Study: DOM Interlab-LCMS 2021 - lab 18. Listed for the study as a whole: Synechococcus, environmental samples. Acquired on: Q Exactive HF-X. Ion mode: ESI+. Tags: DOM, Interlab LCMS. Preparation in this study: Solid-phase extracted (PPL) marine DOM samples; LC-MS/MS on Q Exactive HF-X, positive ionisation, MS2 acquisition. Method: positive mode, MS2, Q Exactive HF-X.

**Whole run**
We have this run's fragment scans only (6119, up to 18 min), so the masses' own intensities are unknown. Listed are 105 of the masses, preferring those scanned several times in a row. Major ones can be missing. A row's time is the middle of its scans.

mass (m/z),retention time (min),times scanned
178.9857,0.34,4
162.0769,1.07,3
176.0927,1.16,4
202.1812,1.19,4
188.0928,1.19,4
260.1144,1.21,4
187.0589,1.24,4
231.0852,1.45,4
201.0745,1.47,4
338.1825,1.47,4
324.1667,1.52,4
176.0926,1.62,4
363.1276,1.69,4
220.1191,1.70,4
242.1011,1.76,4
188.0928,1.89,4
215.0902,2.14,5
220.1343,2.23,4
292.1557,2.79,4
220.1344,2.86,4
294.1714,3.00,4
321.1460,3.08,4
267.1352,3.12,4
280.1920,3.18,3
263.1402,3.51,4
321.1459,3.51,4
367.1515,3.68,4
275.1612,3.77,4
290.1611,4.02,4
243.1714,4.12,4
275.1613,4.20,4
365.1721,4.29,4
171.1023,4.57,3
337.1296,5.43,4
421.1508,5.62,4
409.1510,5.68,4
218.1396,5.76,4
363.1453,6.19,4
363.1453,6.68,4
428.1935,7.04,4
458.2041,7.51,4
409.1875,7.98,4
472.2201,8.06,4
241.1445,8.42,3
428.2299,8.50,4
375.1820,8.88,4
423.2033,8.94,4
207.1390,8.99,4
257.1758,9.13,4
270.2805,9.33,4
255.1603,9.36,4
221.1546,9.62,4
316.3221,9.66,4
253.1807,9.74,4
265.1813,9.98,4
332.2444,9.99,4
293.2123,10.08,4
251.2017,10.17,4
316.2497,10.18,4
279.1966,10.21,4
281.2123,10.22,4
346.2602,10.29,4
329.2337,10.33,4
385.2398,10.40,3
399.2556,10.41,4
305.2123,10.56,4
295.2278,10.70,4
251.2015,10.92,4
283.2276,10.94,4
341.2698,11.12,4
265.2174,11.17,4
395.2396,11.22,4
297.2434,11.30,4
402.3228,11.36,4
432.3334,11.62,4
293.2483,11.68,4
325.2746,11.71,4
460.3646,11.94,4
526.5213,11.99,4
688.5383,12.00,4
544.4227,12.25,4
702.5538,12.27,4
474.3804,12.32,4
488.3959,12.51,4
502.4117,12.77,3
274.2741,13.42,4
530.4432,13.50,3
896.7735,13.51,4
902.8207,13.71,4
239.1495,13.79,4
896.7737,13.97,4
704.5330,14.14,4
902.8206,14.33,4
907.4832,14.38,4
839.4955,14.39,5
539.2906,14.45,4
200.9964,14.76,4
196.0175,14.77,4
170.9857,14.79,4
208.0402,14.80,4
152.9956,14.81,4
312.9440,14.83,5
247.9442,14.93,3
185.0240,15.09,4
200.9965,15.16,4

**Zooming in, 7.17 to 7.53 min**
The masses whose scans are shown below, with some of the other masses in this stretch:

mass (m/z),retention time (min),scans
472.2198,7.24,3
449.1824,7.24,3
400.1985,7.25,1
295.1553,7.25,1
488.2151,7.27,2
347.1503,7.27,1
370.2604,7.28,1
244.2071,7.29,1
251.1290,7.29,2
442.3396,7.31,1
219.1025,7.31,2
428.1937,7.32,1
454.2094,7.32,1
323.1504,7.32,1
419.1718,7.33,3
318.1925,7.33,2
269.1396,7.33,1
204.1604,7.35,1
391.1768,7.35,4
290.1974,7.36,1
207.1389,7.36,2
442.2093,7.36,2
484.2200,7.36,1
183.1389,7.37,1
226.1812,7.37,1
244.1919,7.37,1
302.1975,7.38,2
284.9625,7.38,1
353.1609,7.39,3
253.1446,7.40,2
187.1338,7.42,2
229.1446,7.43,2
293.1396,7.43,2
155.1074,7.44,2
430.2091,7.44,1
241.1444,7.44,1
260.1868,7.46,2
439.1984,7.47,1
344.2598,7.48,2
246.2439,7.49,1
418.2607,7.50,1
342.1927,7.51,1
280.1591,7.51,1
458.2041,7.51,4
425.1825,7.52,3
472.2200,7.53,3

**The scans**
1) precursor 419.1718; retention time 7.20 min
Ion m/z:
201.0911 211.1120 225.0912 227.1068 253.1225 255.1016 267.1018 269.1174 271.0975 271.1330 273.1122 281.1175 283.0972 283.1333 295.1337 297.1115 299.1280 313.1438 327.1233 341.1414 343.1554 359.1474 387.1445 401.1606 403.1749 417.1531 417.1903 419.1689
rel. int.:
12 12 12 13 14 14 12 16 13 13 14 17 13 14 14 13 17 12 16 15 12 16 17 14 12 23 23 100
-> Ion C22H27O8+, likely [M+H]+ of C22H26O8; structure open. (p = 0.74).
Peaks: 419.1689 precursor | 401.1606 C22H25O7+ loss of H2O | 387.1445 C21H23O7+ loss of CH4O | 343.1554 C20H23O5+ loss of C2H4O3 | 327.1233 C19H19O5+ loss of C3H8O3 | 313.1438 C19H21O4+ | 299.1280 C18H19O4+ | 297.1115 C18H17O4+ | 295.1337 C19H19O3+ | 283.1333 C18H19O3+ | 283.0972 C17H15O4+ | 281.1175 C18H17O3+ | 273.1122 C16H17O4+ | 271.1330 C17H19O3+ | 271.0975 C16H15O4+ | 269.1174 C17H17O3+ | 267.1018 C17H15O3+ | 255.1016 C16H15O3+ | 253.1225 C17H17O2+ | 227.1068 C15H15O2+ | 225.0912 C15H13O2+ | 211.1120 C15H15O+ | 201.0911 C13H13O2+

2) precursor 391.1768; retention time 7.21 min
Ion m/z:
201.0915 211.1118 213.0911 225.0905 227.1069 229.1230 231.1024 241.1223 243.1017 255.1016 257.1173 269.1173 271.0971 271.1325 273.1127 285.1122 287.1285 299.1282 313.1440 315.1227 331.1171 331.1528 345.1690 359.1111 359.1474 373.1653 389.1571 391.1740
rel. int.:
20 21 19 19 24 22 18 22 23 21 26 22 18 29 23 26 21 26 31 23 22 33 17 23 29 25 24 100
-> Ion C21H27O7+, likely [M+H]+ of C21H26O7; structure open. (p = 0.96).
Peaks: 391.1740 precursor | 373.1653 C21H25O6+ loss of H2O | 345.1690 C20H25O5+ loss of CH2O2 | 331.1171 C18H19O6+ loss of C3H8O | 315.1227 C18H19O5+ loss of C3H8O2 | 313.1440 C19H21O4+ loss of C2H6O3 | 299.1282 C18H19O4+ loss of C3H8O3 | 287.1285 C17H19O4+ | 285.1122 C17H17O4+ | 273.1127 C16H17O4+ | 271.1325 C17H19O3+ | 271.0971 C16H15O4+ | 269.1173 C17H17O3+ | 257.1173 C16H17O3+ | 255.1016 C16H15O3+ | 243.1017 C15H15O3+ | 241.1223 C16H17O2+ | 231.1024 C14H15O3+ | 229.1230 C15H17O2+ | 227.1069 C15H15O2+ | 225.0905 C15H13O2+ | 213.0911 C14H13O2+ | 211.1118 C15H15O+ | 201.0915 C13H13O2+

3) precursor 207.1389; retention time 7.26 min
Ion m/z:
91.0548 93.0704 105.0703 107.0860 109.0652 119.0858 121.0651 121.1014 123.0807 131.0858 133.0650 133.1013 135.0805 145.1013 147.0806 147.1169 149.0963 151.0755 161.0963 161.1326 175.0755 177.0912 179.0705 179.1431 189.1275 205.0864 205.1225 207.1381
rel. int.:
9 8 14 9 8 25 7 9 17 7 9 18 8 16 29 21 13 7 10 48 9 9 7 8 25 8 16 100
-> The ion is C13H19O2+. (p = 1.00).
Peaks: 207.1381 precursor | 189.1275 C13H17O+ loss of H2O | 179.1431 C12H19O+ loss of CO | 177.0912 C11H13O2+ loss of C2H6 | 161.1326 C12H17+ loss of CH2O2 | 161.0963 C11H13O+ loss of C2H6O | 151.0755 C9H11O2+ loss of C4H8 | 149.0963 C10H13O+ loss of C3H6O | 147.1169 C11H15+ loss of C2H4O2 | 147.0806 C10H11O+ loss of C3H8O | 145.1013 C11H13+ loss of C2H6O2 | 135.0805 C9H11O+ loss of C4H8O | 133.1013 C10H13+ loss of C3H6O2 | 133.0650 C9H9O+ loss of C4H10O | 131.0858 C10H11+ loss of C3H8O2 | 123.0807 C8H11O+ loss of C5H8O | 121.1014 C9H13+ loss of C4H6O2 | 121.0651 C8H9O+ loss of C5H10O | 119.0858 C9H11+ loss of C4H8O2 | 109.0652 C7H9O+ loss of C6H10O | 107.0860 C8H11+ | 105.0703 C8H9+ | 93.0704 C7H9+ | 91.0548 C7H7+

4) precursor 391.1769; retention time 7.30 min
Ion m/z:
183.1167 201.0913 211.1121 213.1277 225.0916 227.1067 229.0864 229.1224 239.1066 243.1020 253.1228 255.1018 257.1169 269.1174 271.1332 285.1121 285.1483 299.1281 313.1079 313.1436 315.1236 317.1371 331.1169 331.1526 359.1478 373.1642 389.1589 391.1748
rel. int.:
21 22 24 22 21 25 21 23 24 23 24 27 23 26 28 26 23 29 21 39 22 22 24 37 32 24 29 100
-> Ion C21H27O7+, likely [M+H]+ of C21H26O7; structure open. (p = 1.00).
Peaks: 391.1748 precursor | 373.1642 C21H25O6+ loss of H2O | 359.1478 C20H23O6+ loss of CH4O | 331.1169 C18H19O6+ loss of C3H8O | 315.1236 C18H19O5+ loss of C3H8O2 | 313.1436 C19H21O4+ loss of C2H6O3 | 313.1079 C18H17O5+ | 299.1281 C18H19O4+ loss of C3H8O3 | 285.1483 C18H21O3+ | 285.1121 C17H17O4+ | 271.1332 C17H19O3+ | 269.1174 C17H17O3+ | 257.1169 C16H17O3+ | 255.1018 C16H15O3+ | 253.1228 C17H17O2+ | 243.1020 C15H15O3+ | 239.1066 C16H15O2+ | 229.1224 C15H17O2+ | 229.0864 C14H13O3+ | 227.1067 C15H15O2+ | 225.0916 C15H13O2+ | 213.1277 C15H17O+ | 211.1121 C15H15O+ | 201.0913 C13H13O2+ | 183.1167 C14H15+
Structure candidates for C21H26O7 [M+H]+, most likely first: Salvinorin B, COC(=O)C1CC(O)C(=O)C2C1(C)CCC1C(=O)OC(c3ccoc3)CC12C: 0.22 | COC(=O)C1=CCCC2C13CCC(C)C21CC(C2=CC(OC)OC2=O)OC1O3: 0.08 | COC(=O)C1=CCCC2C13CCC(C)C21CC(C2=CC(=O)OC2OC)OC1O3: 0.04 | other: 0.66

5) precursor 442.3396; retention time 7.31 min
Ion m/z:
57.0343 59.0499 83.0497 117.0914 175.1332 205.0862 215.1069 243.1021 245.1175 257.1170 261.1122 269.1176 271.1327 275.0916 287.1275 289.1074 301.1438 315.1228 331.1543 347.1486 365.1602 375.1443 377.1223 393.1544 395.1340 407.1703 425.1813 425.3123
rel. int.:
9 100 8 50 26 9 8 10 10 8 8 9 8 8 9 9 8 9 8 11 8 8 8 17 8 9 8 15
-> Likely PPG (7), CC(O)COC(C)COC(C)COC(C)COC(C)COC(C)COC(C)CO (C21H44O8, [M+NH4]+). (p = 0.83). Likely class: Organooxygen compounds.
Peaks: 425.3123 C21H45O8+ loss of NH3 | 175.1332 C9H19O3+ | 117.0914 C6H13O2+ | 83.0497 C5H7O+ | 59.0499 C3H7O+ | 57.0343 C3H5O+
Structure candidates for C21H44O8 [M+NH4]+, most likely first: PPG (7), CC(O)COC(C)COC(C)COC(C)COC(C)COC(C)COC(C)CO: 0.83 | other: 0.17

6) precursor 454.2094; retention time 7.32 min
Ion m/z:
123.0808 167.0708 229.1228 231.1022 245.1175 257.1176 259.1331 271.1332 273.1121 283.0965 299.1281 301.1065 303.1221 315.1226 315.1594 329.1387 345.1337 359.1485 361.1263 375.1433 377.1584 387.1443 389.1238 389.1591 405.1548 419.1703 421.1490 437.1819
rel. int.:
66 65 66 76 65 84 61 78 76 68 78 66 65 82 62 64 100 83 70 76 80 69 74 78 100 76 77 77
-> Best ion formula, uncertain: C22H32NO9+. (p = 0.57).
Peaks: 437.1819 C22H29O9+ loss of NH3 | 419.1703 C22H27O8+ loss of H2O + NH3 | 405.1548 C21H25O8+ | 389.1591 C21H25O7+ | 387.1443 C21H23O7+ | 377.1584 C20H25O7+ loss of C2H7NO2 | 375.1433 C20H23O7+ | 359.1485 C20H23O6+ | 345.1337 C19H21O6+ | 329.1387 C19H21O5+ | 315.1594 C19H23O4+ | 303.1221 C17H19O5+ | 273.1121 C16H17O4+ | 271.1332 C17H19O3+ | 259.1331 C16H19O3+ | 257.1176 C16H17O3+ | 245.1175 C15H17O3+ | 231.1022 C14H15O3+ | 229.1228 C15H17O2+ | 167.0708 C9H11O3+ | 123.0808 C8H11O+

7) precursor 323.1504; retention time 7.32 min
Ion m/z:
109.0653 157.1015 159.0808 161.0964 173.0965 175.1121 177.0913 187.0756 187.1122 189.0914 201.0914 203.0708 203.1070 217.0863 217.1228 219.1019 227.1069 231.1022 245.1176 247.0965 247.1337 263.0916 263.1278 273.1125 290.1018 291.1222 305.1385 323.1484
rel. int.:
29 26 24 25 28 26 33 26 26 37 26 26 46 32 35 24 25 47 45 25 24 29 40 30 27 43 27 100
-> Ion C17H23O6+, likely [M+H]+ of C17H22O6; structure open. (p = 0.92).
Peaks: 323.1484 precursor | 305.1385 C17H21O5+ loss of H2O | 291.1222 C16H19O5+ loss of CH4O | 273.1125 C16H17O4+ | 263.1278 C15H19O4+ loss of C2H4O2 | 263.0916 C14H15O5+ loss of C3H8O | 247.1337 C15H19O3+ loss of C2H4O3 | 247.0965 C14H15O4+ loss of C3H8O2 | 245.1176 C15H17O3+ loss of C2H6O3 | 231.1022 C14H15O3+ loss of C3H8O3 | 227.1069 C15H15O2+ | 219.1019 C13H15O3+ | 217.1228 C14H17O2+ | 217.0863 C13H13O3+ | 203.1070 C13H15O2+ | 203.0708 C12H11O3+ | 201.0914 C13H13O2+ | 189.0914 C12H13O2+ | 187.1122 C13H15O+ | 187.0756 C12H11O2+ | 177.0913 C11H13O2+ | 175.1121 C12H15O+ | 173.0965 C12H13O+ | 161.0964 C11H13O+ | 159.0808 C11H11O+ | 157.1015 C12H13+ | 109.0653 C7H9O+

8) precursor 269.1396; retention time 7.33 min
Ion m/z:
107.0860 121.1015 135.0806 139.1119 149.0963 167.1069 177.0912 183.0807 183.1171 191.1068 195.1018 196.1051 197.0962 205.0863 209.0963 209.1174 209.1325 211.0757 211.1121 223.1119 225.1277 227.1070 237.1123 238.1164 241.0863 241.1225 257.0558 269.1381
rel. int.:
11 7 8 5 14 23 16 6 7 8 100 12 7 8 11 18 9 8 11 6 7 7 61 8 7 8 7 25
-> Ion C14H21O5+, likely [M+H]+ of C14H20O5; structure open. (p = 0.97).
Peaks: 269.1381 precursor | 237.1123 C13H17O4+ loss of CH4O | 209.1174 C12H17O3+ loss of C2H4O2 | 205.0863 C12H13O3+ | 197.0962 C14H13O+ | 195.1018 C11H15O3+ loss of C3H6O2 | 191.1068 C12H15O2+ loss of C2H6O3 | 183.0807 C13H11O+ | 177.0912 C11H13O2+ loss of C3H8O3 | 167.1069 C10H15O2+ | 149.0963 C10H13O+ | 139.1119 C9H15O+ | 135.0806 C9H11O+ | 121.1015 C9H13+ | 107.0860 C8H11+

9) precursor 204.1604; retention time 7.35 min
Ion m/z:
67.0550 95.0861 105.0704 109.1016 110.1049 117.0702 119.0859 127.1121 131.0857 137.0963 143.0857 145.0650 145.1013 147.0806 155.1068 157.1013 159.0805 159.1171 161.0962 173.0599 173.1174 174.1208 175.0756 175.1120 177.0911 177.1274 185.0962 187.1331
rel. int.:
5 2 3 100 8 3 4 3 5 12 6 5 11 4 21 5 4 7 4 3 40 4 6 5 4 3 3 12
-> Ion C10H22NO3+, likely [M+NH4]+ of C10H18O3; structure open. (p = 0.99).
Peaks: 187.1331 C10H19O3+ loss of NH3 | 173.1174 C9H17O3+ loss of CH5N | 155.1068 C9H15O2+ | 137.0963 C9H13O+ | 109.1016 C8H13+ | 67.0550 C5H7+

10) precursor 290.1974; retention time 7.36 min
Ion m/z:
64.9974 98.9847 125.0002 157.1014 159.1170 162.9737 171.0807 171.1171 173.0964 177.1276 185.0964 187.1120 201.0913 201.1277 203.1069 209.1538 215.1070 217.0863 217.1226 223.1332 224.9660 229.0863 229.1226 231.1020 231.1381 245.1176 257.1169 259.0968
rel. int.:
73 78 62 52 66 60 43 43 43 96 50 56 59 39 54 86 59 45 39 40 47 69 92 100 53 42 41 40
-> Ion C14H28NO5+, likely [M+NH4]+ of C14H24O5; structure open. Much of the strong signal is not assigned to this ion.

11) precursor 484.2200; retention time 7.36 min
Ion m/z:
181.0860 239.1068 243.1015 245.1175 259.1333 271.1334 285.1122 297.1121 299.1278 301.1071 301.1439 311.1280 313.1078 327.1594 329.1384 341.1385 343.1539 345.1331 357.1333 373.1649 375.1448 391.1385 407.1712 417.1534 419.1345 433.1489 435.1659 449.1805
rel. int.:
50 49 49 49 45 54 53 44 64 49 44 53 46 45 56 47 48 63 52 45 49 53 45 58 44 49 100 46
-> Best ion formula, uncertain: C23H34NO10+. (p = 0.64).
Peaks: 449.1805 C23H29O9+ loss of H2O + NH3 | 435.1659 C22H27O9+ | 417.1534 C22H25O8+ | 407.1712 C21H27O8+ loss of C2H7NO2 | 391.1385 C20H23O8+ | 375.1448 C20H23O7+ | 373.1649 C21H25O6+ | 357.1333 C20H21O6+ | 343.1539 C20H23O5+ | 341.1385 C20H21O5+ | 327.1594 C20H23O4+ | 301.1439 C18H21O4+ | 271.1334 C17H19O3+ | 259.1333 C16H19O3+ | 245.1175 C15H17O3+ | 243.1015 C15H15O3+ | 239.1068 C16H15O2+ | 181.0860 C10H13O3+

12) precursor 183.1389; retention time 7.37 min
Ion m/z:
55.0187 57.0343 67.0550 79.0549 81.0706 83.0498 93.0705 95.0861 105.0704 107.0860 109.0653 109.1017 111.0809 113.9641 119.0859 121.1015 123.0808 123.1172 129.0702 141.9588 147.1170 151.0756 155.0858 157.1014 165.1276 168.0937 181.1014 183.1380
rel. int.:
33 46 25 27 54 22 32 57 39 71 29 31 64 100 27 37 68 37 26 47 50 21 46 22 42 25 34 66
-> Ion C11H19O2+, likely [M+H]+ of C11H18O2; structure open. (p = 0.71).
Peaks: 183.1380 precursor | 165.1276 C11H17O+ loss of H2O | 147.1170 C11H15+ loss of 2 H2O | 123.1172 C9H15+ loss of C2H4O2 | 123.0808 C8H11O+ loss of C3H8O | 121.1015 C9H13+ loss of C2H6O2 | 119.0859 C9H11+ | 111.0809 C7H11O+ loss of C4H8O | 109.1017 C8H13+ loss of C3H6O2 | 109.0653 C7H9O+ loss of C4H10O | 107.0860 C8H11+ loss of C3H8O2 | 105.0704 C8H9+ | 95.0861 C7H11+ loss of C4H8O2 | 93.0705 C7H9+ loss of C4H10O2 | 83.0498 C5H7O+ | 81.0706 C6H9+ | 79.0549 C6H7+ | 67.0550 C5H7+ | 57.0343 C3H5O+ | 55.0187 C3H3O+

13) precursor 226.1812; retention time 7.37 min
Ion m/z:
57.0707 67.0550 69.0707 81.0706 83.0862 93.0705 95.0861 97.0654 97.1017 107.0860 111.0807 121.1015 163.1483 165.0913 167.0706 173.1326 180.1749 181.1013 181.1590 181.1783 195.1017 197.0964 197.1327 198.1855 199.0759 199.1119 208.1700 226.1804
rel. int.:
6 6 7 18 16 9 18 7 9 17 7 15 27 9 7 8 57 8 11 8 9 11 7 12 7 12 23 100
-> The ion is C13H24NO2+. (p = 1.00).
Peaks: 226.1804 precursor | 208.1700 C13H22NO+ loss of H2O | 198.1855 C12H24NO+ loss of CO | 181.1590 C12H21O+ loss of CH3NO | 180.1749 C12H22N+ loss of CH2O2 | 173.1326 C13H17+ loss of 2 H2O + NH3 | 163.1483 C12H19+ loss of CH5NO2 | 121.1015 C9H13+ | 111.0807 C7H11O+ | 107.0860 C8H11+ | 97.1017 C7H13+ | 97.0654 C6H9O+ | 95.0861 C7H11+ | 93.0705 C7H9+ | 83.0862 C6H11+ | 81.0706 C6H9+ | 69.0707 C5H9+ | 67.0550 C5H7+ | 57.0707 C4H9+

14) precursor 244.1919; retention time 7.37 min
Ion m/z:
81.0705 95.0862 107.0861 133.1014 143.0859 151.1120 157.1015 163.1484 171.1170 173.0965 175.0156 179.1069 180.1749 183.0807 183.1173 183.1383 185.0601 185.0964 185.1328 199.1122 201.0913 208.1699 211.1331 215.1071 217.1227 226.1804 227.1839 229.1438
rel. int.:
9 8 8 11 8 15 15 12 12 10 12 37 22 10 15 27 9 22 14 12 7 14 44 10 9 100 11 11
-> Tentatively N-Undecanoylglycine, CCCCCCCCCCC(=O)NCC(=O)O or a related isomer (C13H25NO3, [M+H]+).

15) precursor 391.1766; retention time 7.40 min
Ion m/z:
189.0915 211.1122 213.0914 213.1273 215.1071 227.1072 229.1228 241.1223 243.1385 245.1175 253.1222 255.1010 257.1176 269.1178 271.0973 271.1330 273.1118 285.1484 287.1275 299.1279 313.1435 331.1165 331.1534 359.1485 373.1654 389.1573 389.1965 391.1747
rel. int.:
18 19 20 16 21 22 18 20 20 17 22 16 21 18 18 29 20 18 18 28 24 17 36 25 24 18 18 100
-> The ion is C21H27O7+. (p = 0.99).
Peaks: 391.1747 precursor | 373.1654 C21H25O6+ loss of H2O | 359.1485 C20H23O6+ loss of CH4O | 331.1534 C19H23O5+ loss of C2H4O2 | 313.1435 C19H21O4+ loss of C2H6O3 | 299.1279 C18H19O4+ loss of C3H8O3 | 287.1275 C17H19O4+ | 285.1484 C18H21O3+ | 273.1118 C16H17O4+ | 271.1330 C17H19O3+ | 271.0973 C16H15O4+ | 269.1178 C17H17O3+ | 257.1176 C16H17O3+ | 255.1010 C16H15O3+ | 253.1222 C17H17O2+ | 245.1175 C15H17O3+ | 243.1385 C16H19O2+ | 241.1223 C16H17O2+ | 229.1228 C15H17O2+ | 227.1072 C15H15O2+ | 215.1071 C14H15O2+ | 213.1273 C15H17O+ | 213.0914 C14H13O2+ | 211.1122 C15H15O+ | 189.0915 C12H13O2+

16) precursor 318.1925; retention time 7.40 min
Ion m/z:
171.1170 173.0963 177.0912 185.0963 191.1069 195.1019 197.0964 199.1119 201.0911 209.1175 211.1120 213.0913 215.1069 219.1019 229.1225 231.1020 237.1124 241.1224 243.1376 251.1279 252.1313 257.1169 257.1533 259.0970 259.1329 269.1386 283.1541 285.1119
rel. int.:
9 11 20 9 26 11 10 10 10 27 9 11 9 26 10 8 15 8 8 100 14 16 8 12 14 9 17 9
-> Ion C15H28NO6+, likely [M+NH4]+ of C15H24O6; structure open. (p = 0.99).
Peaks: 283.1541 C15H23O5+ loss of H2O + NH3 | 269.1386 C14H21O5+ | 251.1279 C14H19O4+ | 237.1124 C13H17O4+ | 229.1225 C15H17O2+ | 219.1019 C13H15O3+ | 215.1069 C14H15O2+ | 209.1175 C12H17O3+ | 201.0911 C13H13O2+ | 199.1119 C14H15O+ | 191.1069 C12H15O2+ | 185.0963 C13H13O+ | 173.0963 C12H13O+ | 171.1170 C13H15+

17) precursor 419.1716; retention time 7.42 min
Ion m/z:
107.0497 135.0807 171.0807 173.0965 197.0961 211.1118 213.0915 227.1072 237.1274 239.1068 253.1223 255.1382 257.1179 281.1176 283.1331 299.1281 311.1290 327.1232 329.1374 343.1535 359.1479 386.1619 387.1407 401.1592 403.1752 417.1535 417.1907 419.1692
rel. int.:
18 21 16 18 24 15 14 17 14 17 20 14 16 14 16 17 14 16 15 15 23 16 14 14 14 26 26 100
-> Ion C22H27O8+, likely [M+H]+ of C22H26O8; structure open. (p = 0.72).
Peaks: 419.1692 precursor | 401.1592 C22H25O7+ loss of H2O | 359.1479 C20H23O6+ loss of C2H4O2 | 343.1535 C20H23O5+ loss of C2H4O3 | 329.1374 C19H21O5+ loss of C3H6O3 | 327.1232 C19H19O5+ loss of C3H8O3 | 311.1290 C19H19O4+ | 299.1281 C18H19O4+ | 283.1331 C18H19O3+ | 281.1176 C18H17O3+ | 257.1179 C16H17O3+ | 255.1382 C17H19O2+ | 253.1223 C17H17O2+ | 239.1068 C16H15O2+ | 237.1274 C17H17O+ | 227.1072 C15H15O2+ | 213.0915 C14H13O2+ | 211.1118 C15H15O+ | 197.0961 C14H13O+ | 173.0965 C12H13O+ | 171.0807 C12H11O+ | 135.0807 C9H11O+ | 107.0497 C7H7O+

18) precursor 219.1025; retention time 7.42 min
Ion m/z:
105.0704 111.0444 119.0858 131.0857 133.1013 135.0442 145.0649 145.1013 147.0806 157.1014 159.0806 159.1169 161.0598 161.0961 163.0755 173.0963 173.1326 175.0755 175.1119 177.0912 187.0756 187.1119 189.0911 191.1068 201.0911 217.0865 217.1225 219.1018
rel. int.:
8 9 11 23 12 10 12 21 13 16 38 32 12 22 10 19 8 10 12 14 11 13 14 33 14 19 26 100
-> The ion is C13H15O3+. (p = 1.00).
Peaks: 219.1018 precursor | 201.0911 C13H13O2+ loss of H2O | 191.1068 C12H15O2+ loss of CO | 189.0911 C12H13O2+ loss of CH2O | 187.0756 C12H11O2+ loss of CH4O | 177.0912 C11H13O2+ loss of C2H2O | 175.1119 C12H15O+ loss of CO2 | 175.0755 C11H11O2+ loss of C2H4O | 173.0963 C12H13O+ loss of CH2O2 | 163.0755 C10H11O2+ loss of C3H4O | 161.0961 C11H13O+ loss of C2H2O2 | 161.0598 C10H9O2+ loss of C3H6O | 159.0806 C11H11O+ loss of C2H4O2 | 157.1014 C12H13+ loss of CH2O3 | 147.0806 C10H11O+ loss of C3H4O2 | 145.1013 C11H13+ loss of C2H2O3 | 145.0649 C10H9O+ loss of C3H6O2 | 135.0442 C8H7O2+ loss of C5H8O | 133.1013 C10H13+ loss of C3H2O3 | 131.0857 C10H11+ loss of C3H4O3 | 119.0858 C9H11+ | 111.0444 C6H7O2+ | 105.0704 C8H9+

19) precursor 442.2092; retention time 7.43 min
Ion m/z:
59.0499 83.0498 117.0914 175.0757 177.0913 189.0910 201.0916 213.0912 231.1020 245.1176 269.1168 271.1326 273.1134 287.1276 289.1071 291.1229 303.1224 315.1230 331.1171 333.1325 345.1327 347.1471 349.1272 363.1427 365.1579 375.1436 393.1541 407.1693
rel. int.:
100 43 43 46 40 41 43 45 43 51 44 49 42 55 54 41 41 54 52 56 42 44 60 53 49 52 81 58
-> Best ion formula, uncertain: C21H32NO9+. (p = 0.57).
Peaks: 407.1693 C21H27O8+ loss of H2O + NH3 | 393.1541 C20H25O8+ | 375.1436 C20H23O7+ | 363.1427 C19H23O7+ | 349.1272 C18H21O7+ | 345.1327 C19H21O6+ | 333.1325 C18H21O6+ | 331.1171 C18H19O6+ | 315.1230 C18H19O5+ | 291.1229 C16H19O5+ | 245.1176 C15H17O3+ | 231.1020 C14H15O3+ | 213.0912 C14H13O2+ | 201.0916 C13H13O2+ | 189.0910 C12H13O2+ | 177.0913 C11H13O2+ | 175.0757 C11H11O2+ | 117.0914 C6H13O2+ | 83.0498 C5H7O+ | 59.0499 C3H7O+

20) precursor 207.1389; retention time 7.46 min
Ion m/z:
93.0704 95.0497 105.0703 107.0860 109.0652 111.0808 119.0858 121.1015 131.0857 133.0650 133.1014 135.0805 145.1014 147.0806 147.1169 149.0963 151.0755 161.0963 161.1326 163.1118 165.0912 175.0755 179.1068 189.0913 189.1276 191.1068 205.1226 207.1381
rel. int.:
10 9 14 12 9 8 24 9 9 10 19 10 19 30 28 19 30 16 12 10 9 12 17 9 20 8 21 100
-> The ion is C13H19O2+. (p = 1.00).
Peaks: 207.1381 precursor | 191.1068 C12H15O2+ loss of CH4 | 189.1276 C13H17O+ loss of H2O | 179.1068 C11H15O2+ loss of C2H4 | 165.0912 C10H13O2+ loss of C3H6 | 163.1118 C11H15O+ loss of C2H4O | 161.1326 C12H17+ loss of CH2O2 | 161.0963 C11H13O+ loss of C2H6O | 151.0755 C9H11O2+ loss of C4H8 | 149.0963 C10H13O+ loss of C3H6O | 147.1169 C11H15+ loss of C2H4O2 | 147.0806 C10H11O+ loss of C3H8O | 145.1014 C11H13+ loss of C2H6O2 | 135.0805 C9H11O+ loss of C4H8O | 133.1014 C10H13+ loss of C3H6O2 | 133.0650 C9H9O+ loss of C4H10O | 131.0857 C10H11+ loss of C3H8O2 | 121.1015 C9H13+ loss of C4H6O2 | 119.0858 C9H11+ loss of C4H8O2 | 111.0808 C7H11O+ loss of C6H8O | 109.0652 C7H9O+ loss of C6H10O | 107.0860 C8H11+ | 105.0703 C8H9+ | 95.0497 C6H7O+ | 93.0704 C7H9+

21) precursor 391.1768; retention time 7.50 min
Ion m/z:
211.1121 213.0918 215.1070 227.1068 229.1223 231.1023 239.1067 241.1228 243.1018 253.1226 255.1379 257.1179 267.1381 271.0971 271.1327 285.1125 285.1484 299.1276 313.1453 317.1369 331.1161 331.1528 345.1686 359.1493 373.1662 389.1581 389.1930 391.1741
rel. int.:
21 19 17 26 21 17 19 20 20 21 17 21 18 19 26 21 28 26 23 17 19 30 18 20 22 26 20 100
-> Ion C21H27O7+, likely [M+H]+ of C21H26O7; structure open. (p = 0.92).
Peaks: 391.1741 precursor | 373.1662 C21H25O6+ loss of H2O | 359.1493 C20H23O6+ loss of CH4O | 345.1686 C20H25O5+ loss of CH2O2 | 313.1453 C19H21O4+ loss of C2H6O3 | 299.1276 C18H19O4+ loss of C3H8O3 | 285.1484 C18H21O3+ | 285.1125 C17H17O4+ | 271.1327 C17H19O3+ | 271.0971 C16H15O4+ | 267.1381 C18H19O2+ | 257.1179 C16H17O3+ | 255.1379 C17H19O2+ | 253.1226 C17H17O2+ | 243.1018 C15H15O3+ | 241.1228 C16H17O2+ | 239.1067 C16H15O2+ | 231.1023 C14H15O3+ | 229.1223 C15H17O2+ | 227.1068 C15H15O2+ | 215.1070 C14H15O2+ | 213.0918 C14H13O2+ | 211.1121 C15H15O+

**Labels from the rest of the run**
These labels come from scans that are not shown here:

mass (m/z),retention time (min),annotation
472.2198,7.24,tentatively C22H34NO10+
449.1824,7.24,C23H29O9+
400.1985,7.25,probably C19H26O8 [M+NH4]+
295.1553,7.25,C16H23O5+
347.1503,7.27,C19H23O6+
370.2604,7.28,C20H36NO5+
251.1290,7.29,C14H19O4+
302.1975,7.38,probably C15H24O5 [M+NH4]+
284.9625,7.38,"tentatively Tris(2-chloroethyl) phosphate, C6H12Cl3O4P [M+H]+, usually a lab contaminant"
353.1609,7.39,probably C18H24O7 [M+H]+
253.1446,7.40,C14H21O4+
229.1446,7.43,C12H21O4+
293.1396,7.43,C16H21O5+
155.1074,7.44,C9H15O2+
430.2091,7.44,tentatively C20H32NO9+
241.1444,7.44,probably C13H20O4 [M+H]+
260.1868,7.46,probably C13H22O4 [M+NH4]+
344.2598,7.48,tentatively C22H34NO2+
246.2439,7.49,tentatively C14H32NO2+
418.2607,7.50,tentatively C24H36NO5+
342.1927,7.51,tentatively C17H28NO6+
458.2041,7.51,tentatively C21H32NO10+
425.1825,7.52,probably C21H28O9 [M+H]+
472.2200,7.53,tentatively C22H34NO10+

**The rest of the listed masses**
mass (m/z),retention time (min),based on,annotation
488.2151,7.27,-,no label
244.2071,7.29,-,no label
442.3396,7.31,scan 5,"likely PPG (7), C21H44O8 [M+NH4]+, usually a lab contaminant"
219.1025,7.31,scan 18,C13H15O3+
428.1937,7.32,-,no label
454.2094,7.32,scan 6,tentatively C22H32NO9+
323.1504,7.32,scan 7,probably C17H22O6 [M+H]+
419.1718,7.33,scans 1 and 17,probably C22H26O8 [M+H]+
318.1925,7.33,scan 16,probably C15H24O6 [M+NH4]+
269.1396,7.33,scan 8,probably C14H20O5 [M+H]+
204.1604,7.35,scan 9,probably C10H18O3 [M+NH4]+
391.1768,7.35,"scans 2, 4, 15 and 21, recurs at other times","probably C21H26O7 [M+H]+ (perhaps background, or a peak's tail)"
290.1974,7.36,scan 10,probably C14H24O5 [M+NH4]+ (the spectrum may be mixed)
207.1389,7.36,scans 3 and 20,C13H19O2+
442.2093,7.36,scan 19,tentatively C21H32NO9+
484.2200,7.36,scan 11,tentatively C23H34NO10+
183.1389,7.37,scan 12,probably C11H18O2 [M+H]+
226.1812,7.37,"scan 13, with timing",probably [M+H-H2O]+ of the molecule that gives 244.1919 (tentatively N-Undecanoylglycine or an isomer)
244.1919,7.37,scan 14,"tentatively N-Undecanoylglycine or an isomer, C13H25NO3 [M+H]+"
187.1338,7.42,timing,probably [M+H]+ of the molecule that gives 204.1604 (C10H18O3)
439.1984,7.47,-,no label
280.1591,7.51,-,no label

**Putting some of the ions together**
- At 7.35 min, 2 masses probably come from one molecule, C10H18O3: 204.1604 [M+NH4]+ and 187.1338 [M+H]+.
- At 7.37 min, 2 masses probably come from one molecule, tentatively N-Undecanoylglycine or an isomer (C13H25NO3): 244.1919 [M+H]+ and 226.1812 [M+H-H2O]+.